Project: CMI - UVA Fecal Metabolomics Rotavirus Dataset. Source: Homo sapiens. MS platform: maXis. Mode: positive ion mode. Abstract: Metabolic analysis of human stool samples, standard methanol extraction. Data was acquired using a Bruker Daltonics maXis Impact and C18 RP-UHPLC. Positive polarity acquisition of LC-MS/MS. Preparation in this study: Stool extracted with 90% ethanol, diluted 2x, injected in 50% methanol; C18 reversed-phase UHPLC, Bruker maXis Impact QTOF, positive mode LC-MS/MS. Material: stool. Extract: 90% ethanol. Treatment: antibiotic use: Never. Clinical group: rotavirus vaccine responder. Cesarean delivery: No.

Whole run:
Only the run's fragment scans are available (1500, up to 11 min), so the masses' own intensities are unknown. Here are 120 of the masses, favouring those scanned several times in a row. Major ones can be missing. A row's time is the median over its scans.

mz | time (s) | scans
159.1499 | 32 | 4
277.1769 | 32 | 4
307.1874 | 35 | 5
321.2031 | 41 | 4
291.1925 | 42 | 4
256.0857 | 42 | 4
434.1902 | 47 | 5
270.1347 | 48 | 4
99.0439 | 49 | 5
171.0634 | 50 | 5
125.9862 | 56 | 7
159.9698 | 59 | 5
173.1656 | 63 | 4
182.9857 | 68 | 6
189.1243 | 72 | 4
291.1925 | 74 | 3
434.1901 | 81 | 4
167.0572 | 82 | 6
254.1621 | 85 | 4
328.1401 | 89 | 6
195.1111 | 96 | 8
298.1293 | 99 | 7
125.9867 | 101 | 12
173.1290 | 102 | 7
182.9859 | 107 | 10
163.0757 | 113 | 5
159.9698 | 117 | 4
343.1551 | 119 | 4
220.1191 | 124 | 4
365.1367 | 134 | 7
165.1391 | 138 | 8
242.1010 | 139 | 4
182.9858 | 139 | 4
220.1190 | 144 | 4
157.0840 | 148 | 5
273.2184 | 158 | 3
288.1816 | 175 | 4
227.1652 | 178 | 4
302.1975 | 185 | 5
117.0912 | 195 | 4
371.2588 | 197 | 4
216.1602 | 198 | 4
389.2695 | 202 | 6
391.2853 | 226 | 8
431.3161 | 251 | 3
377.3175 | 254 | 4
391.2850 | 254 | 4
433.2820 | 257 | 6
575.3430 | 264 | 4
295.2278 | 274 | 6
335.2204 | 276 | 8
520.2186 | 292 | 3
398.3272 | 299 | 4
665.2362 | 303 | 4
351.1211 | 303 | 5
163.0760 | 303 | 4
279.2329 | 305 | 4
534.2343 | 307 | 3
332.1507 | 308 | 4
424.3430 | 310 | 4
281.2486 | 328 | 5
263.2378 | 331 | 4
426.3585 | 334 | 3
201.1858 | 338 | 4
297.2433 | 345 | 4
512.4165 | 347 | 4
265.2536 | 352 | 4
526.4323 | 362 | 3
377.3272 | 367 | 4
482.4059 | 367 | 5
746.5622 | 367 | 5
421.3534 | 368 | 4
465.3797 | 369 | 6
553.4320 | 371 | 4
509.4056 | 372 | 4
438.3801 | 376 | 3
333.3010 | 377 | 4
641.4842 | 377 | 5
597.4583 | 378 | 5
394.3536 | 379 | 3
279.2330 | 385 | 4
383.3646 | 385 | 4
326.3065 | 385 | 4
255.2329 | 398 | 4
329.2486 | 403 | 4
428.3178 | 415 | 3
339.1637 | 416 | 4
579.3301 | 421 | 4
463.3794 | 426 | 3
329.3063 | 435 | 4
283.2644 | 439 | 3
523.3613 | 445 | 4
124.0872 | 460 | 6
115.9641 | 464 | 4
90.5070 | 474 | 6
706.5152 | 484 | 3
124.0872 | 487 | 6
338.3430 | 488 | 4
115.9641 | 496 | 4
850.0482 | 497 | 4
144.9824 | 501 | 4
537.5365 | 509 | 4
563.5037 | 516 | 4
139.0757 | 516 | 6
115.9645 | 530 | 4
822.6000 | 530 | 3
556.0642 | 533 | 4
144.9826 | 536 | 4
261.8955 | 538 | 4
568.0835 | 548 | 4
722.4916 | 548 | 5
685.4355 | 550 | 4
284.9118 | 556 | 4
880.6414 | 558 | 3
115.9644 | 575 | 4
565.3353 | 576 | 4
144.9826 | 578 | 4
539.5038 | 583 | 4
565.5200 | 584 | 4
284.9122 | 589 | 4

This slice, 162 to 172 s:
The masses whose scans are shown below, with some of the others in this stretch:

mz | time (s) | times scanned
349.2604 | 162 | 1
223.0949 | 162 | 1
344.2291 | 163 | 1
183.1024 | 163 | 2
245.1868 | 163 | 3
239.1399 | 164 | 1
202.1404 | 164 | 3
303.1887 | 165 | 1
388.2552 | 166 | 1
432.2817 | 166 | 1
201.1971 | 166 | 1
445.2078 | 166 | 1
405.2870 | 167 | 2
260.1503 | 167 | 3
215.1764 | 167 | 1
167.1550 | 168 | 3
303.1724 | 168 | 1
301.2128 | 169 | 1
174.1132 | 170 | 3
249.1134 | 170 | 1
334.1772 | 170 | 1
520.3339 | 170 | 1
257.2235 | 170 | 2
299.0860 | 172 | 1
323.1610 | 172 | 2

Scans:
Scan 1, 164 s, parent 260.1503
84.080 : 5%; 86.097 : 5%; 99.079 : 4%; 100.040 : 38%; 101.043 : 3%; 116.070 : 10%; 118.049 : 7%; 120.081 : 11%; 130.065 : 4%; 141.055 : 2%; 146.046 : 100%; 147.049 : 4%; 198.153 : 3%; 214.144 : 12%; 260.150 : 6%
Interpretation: Likely formula C12H21NO5 ([M+H]+, ion C12H22NO5+). (p = 0.96). Likely class: Carboxylic acids and derivatives.
Peak assignments: 260.150 C12H22NO5+ (precursor) | 214.144 C11H20NO3+ loss of CH2O2 | 146.046 C5H8NO4+ | 120.081 C8H10N+ | 116.070 C5H10NO2+ | 100.040 C4H6NO2+ | 86.097 C5H12N+
Possible structures for C12H21NO5 [M+H]+ (probability): CCCCCC(=O)CC(NC(C)C(=O)O)C(=O)O (in silico): 0.20 | other: 0.80

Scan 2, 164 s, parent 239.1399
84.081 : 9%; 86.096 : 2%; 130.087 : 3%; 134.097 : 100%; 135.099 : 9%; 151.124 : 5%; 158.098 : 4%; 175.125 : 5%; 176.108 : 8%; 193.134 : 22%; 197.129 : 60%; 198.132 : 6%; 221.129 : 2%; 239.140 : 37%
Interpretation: Likely formula C12H18N2O3 ([M+H]+, ion C12H19N2O3+). (p = 1.00). Likely class: Carboxylic acids and derivatives.
Peak assignments: 239.140 C12H19N2O3+ (precursor) | 197.129 C10H17N2O2+ loss of C2H2O | 193.134 C11H17N2O+ loss of CH2O2 | 176.108 C11H14NO+ loss of CH5NO2 | 134.097 C9H12N+ | 84.081 C5H10N+
Possible structures for C12H18N2O3 [M+H]+ (probability): CC(=O)NC(CCCCn1cccc1)C(=O)O (in silico): 0.13 | CC(=O)c1cccn1CCCCC(N)C(=O)O (in silico): 0.06 | other: 0.81

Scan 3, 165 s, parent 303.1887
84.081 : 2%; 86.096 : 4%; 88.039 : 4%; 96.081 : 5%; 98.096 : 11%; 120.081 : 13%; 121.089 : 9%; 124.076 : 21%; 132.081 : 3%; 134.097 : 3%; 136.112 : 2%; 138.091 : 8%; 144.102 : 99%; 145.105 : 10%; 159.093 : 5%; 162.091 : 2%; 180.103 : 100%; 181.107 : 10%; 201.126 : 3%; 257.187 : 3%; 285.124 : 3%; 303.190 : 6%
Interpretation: Small ions: 120.081 C8H10N+, 98.096 C6H12N+. No formula scored well. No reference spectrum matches.

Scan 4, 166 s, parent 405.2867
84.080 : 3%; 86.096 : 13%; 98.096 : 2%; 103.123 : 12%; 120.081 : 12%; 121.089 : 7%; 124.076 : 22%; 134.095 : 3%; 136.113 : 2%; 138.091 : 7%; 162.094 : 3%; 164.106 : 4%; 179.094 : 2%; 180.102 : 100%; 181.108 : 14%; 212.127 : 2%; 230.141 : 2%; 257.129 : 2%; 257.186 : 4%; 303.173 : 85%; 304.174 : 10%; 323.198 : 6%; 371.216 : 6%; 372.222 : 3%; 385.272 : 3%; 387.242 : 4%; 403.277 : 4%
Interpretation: Small ions: 120.081 C8H10N+, 103.123 C5H15N2+, 86.096 C5H12N+. Formula candidates: C22H37N4O3+, score 0.28. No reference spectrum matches.

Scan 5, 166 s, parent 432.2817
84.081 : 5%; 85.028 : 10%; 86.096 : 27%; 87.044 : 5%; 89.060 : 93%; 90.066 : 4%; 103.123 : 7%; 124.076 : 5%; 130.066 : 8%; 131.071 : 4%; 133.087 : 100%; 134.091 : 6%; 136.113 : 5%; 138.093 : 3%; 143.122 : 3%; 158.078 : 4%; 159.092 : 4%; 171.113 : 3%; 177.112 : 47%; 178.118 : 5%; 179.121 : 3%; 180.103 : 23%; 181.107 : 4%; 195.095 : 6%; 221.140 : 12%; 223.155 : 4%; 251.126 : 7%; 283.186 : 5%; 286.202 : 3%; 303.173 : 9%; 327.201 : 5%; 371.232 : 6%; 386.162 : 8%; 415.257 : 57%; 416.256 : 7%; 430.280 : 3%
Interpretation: Composition C18H42NO10+; not identified further. (p = 1.00).
Peak assignments: 327.201 C14H31O8+ | 180.103 C10H14NO2+ | 177.112 C8H17O4+ | 133.087 C6H13O3+ | 131.071 C6H11O3+ | 89.060 C4H9O2+ | 87.044 C4H7O2+ | 85.028 C4H5O2+

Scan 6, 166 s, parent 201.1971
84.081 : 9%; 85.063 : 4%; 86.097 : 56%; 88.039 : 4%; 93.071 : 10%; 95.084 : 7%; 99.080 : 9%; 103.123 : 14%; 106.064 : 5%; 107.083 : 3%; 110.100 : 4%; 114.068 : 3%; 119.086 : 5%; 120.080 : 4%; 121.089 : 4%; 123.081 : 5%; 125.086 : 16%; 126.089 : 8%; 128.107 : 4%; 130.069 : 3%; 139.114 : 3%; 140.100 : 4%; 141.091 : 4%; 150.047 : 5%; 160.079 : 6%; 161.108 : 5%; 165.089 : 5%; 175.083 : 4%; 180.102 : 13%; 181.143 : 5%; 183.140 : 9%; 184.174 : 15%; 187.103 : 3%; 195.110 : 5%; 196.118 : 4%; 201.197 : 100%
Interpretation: Likely formula C11H24N2O ([M+H]+, ion C11H25N2O+). (p = 0.79).
Peak assignments: 201.197 C11H25N2O+ (precursor) | 128.107 C7H14NO+ loss of C4H11N | 103.123 C5H15N2+ loss of C6H10O | 99.080 C6H11O+ | 93.071 C7H9+ | 86.097 C5H12N+ | 84.081 C5H10N+

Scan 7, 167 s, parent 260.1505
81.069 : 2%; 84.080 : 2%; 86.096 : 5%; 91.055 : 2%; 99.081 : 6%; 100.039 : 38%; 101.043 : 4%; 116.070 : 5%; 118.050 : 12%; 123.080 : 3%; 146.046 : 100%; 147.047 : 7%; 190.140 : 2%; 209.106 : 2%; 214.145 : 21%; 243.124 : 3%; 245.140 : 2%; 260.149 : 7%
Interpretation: Likely formula C12H21NO5 ([M+H]+, ion C12H22NO5+). (p = 0.96).
Peak assignments: 260.149 C12H22NO5+ (precursor) | 214.145 C11H20NO3+ loss of CH2O2 | 146.046 C5H8NO4+ | 118.050 C4H8NO3+ | 116.070 C5H10NO2+ | 100.039 C4H6NO2+ | 99.081 C6H11O+ | 86.096 C5H12N+
Possible structures for C12H21NO5 [M+H]+ (probability): CCCCCC(=O)CC(NC(C)C(=O)O)C(=O)O (in silico): 0.20 | other: 0.80

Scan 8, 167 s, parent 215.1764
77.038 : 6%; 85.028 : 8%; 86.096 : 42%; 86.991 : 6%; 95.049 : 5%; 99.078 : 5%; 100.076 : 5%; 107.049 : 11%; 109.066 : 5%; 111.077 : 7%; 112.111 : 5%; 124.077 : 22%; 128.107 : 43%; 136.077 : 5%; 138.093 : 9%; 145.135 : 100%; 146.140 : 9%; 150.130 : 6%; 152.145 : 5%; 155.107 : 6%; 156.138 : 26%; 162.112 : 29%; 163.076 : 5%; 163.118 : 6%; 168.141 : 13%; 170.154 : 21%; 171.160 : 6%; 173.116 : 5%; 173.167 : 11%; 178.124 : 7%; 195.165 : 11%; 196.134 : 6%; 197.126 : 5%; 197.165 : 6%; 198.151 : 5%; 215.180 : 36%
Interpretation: Likely formula C11H22N2O2 ([M+H]+, ion C11H23N2O2+). (p = 0.89).
Peak assignments: 197.165 C11H21N2O+ loss of H2O | 170.154 C10H20NO+ loss of CH3NO | 155.107 C9H15O2+ loss of C2H8N2 | 152.145 C10H18N+ loss of CH5NO2 | 145.135 C7H17N2O+ loss of C4H6O | 128.107 C7H14NO+ loss of C4H9NO | 109.066 C7H9O+ | 107.049 C7H7O+ | 100.076 C5H10NO+ | 95.049 C6H7O+ | 86.096 C5H12N+ | 85.028 C4H5O2+ | 77.038 C6H5+
Possible structures for C11H22N2O2 [M+H]+ (probability): CCCC(=O)NCCCCCNC(C)=O (in silico): 0.11 | CC(=O)NCCCCCNC(=O)C(C)C (in silico): 0.03 | other: 0.86

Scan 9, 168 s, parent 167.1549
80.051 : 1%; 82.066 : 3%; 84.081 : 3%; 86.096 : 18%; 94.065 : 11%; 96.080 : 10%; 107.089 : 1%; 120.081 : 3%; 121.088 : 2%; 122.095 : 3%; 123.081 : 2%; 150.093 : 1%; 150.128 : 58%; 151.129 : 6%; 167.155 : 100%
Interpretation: Composition C10H19N2+; not identified further. (p = 1.00).
Peak assignments: 167.155 C10H19N2+ (precursor) | 150.128 C10H16N+ loss of NH3 | 96.080 C6H10N+ loss of C4H9N | 94.065 C6H8N+ loss of C4H11N | 86.096 C5H12N+ loss of C5H7N | 84.081 C5H10N+ loss of C5H9N | 82.066 C5H8N+ loss of C5H11N

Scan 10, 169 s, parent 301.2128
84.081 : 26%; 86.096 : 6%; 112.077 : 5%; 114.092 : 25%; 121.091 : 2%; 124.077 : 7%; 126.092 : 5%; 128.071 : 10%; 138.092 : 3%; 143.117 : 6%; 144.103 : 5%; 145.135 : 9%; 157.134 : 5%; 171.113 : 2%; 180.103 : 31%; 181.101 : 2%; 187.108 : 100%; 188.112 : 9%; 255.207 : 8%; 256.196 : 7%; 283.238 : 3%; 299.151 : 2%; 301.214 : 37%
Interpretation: Composition C15H29N2O4+; not identified further. (p = 0.98).
Peak assignments: 301.214 C15H29N2O4+ (precursor) | 255.207 C14H27N2O2+ loss of CH2O2 | 187.108 C8H15N2O3+ | 157.134 C8H17N2O+ | 145.135 C7H17N2O+ | 143.117 C7H15N2O+ | 128.071 C6H10NO2+ | 126.092 C7H12NO+ | 124.077 C7H10NO+ | 114.092 C6H12NO+ | 112.077 C6H10NO+ | 86.096 C5H12N+ | 84.081 C5H10N+

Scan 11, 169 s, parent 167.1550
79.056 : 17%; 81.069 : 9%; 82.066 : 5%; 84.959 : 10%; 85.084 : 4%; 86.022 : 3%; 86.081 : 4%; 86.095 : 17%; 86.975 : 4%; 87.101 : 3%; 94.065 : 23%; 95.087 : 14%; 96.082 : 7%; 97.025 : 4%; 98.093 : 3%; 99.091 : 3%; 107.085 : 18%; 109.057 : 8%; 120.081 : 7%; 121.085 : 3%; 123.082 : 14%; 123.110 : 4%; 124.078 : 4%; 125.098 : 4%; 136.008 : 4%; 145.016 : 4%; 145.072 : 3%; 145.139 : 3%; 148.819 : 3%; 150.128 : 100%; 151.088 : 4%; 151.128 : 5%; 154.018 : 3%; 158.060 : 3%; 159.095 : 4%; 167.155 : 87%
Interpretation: Composition C10H19N2+; not identified further. (p = 0.95).
Peak assignments: 167.155 C10H19N2+ (precursor) | 150.128 C10H16N+ loss of NH3 | 96.082 C6H10N+ loss of C4H9N | 95.087 C7H11+ loss of C3H8N2 | 94.065 C6H8N+ loss of C4H11N | 82.066 C5H8N+ loss of C5H11N

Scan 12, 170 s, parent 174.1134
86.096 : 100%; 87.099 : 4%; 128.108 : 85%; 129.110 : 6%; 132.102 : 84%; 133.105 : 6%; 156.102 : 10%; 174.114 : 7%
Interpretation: C8H15NO3, seen as [M+H]+. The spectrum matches N-acetyl-l-leucine, CC(=O)NC(CC(C)C)C(=O)O (MSI level 2). No standard was run, so an isomer is possible.
Peak assignments: 174.114 C8H16NO3+ (precursor) | 156.102 C8H14NO2+ loss of H2O | 132.102 C6H14NO2+ loss of C2H2O | 128.108 C7H14NO+ loss of CH2O2 | 86.096 C5H12N+ loss of C3H4O3

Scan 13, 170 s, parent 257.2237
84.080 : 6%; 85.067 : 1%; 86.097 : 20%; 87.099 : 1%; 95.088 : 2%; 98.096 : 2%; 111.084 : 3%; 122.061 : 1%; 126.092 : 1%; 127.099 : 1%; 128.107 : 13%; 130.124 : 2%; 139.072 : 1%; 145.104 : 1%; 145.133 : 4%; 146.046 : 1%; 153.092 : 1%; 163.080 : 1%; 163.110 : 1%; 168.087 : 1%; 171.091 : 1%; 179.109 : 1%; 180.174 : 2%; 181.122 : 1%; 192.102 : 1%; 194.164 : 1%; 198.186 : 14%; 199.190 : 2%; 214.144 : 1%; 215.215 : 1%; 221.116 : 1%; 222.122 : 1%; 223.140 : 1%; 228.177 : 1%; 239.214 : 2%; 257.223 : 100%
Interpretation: Likely formula C14H28N2O2 ([M+H]+, ion C14H29N2O2+). (p = 0.96).
Peak assignments: 257.223 C14H29N2O2+ (precursor) | 239.214 C14H27N2O+ loss of H2O | 198.186 C12H24NO+ loss of C2H5NO | 180.174 C12H22N+ loss of C2H7NO2 | 145.133 C7H17N2O+ | 128.107 C7H14NO+ | 126.092 C7H12NO+ | 122.061 C7H8NO+ | 98.096 C6H12N+ | 86.097 C5H12N+ | 84.080 C5H10N+
Possible structures for C14H28N2O2 [M+H]+ (probability): CCCCCCC(=O)NCCCCCNC(C)=O (in silico): 0.11 | other: 0.89

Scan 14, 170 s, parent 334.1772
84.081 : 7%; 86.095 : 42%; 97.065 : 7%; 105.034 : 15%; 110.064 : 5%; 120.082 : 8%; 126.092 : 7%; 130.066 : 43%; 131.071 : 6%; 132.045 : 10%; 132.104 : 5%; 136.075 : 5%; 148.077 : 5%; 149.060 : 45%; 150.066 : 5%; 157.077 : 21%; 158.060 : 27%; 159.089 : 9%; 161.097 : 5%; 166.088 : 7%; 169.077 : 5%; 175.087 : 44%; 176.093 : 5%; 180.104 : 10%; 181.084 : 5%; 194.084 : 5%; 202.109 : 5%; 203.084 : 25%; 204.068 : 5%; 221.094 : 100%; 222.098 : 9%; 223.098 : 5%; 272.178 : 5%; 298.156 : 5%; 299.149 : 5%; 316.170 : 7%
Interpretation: Small ions: 157.077 C10H9N2+, 130.066 C9H8N+, 126.092 C7H12NO+, 120.082 C8H10N+, 97.065 C6H9O+, 84.081 C5H10N+. Possible markers: 130.066 (indole methylene). No formula scored well. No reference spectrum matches.

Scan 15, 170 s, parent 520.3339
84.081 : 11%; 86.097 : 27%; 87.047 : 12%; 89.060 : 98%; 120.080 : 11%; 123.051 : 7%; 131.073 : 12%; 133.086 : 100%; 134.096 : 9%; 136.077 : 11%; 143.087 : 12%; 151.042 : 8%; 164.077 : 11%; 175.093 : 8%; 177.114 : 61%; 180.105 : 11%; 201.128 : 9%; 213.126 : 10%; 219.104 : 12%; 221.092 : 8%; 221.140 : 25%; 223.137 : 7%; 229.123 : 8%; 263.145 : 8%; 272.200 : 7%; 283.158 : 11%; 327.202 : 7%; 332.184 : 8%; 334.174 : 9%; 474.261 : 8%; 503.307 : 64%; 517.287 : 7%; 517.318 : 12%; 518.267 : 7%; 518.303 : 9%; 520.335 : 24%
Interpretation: Composition C22H50NO12+; not identified further. (p = 0.99).
Peak assignments: 520.335 C22H50NO12+ (precursor) | 503.307 C22H47O12+ loss of NH3 | 327.202 C14H31O8+ | 283.158 C18H21NO2+• | 263.145 C19H19O+ | 229.123 C15H17O2+ | 221.140 C10H21O5+ | 201.128 C14H17O+ | 143.087 C11H11+ | 133.086 C6H13O3+ | 89.060 C4H9O2+

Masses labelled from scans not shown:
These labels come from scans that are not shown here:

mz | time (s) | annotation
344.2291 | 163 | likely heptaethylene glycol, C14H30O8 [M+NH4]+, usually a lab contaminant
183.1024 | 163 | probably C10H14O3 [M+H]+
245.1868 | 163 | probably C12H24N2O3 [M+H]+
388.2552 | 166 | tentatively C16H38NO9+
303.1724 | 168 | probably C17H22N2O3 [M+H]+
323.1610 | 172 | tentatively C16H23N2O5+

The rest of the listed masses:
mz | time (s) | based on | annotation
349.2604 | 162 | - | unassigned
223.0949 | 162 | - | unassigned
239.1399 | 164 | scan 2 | probably C12H18N2O3 [M+H]+
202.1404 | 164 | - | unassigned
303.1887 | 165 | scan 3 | unassigned
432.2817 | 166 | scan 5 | C18H42NO10+
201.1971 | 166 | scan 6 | probably C11H24N2O [M+H]+
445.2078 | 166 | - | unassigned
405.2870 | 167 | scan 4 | unassigned
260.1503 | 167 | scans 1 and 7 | probably C12H21NO5 [M+H]+
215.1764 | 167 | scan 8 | probably C11H22N2O2 [M+H]+
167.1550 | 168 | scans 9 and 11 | C10H19N2+
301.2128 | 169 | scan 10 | C15H29N2O4+
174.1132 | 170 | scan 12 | putatively N-acetyl-l-leucine or an isomer, C8H15NO3 [M+H]+
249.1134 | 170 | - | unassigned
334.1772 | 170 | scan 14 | unassigned
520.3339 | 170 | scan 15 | C22H50NO12+
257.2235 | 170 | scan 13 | probably C14H28N2O2 [M+H]+
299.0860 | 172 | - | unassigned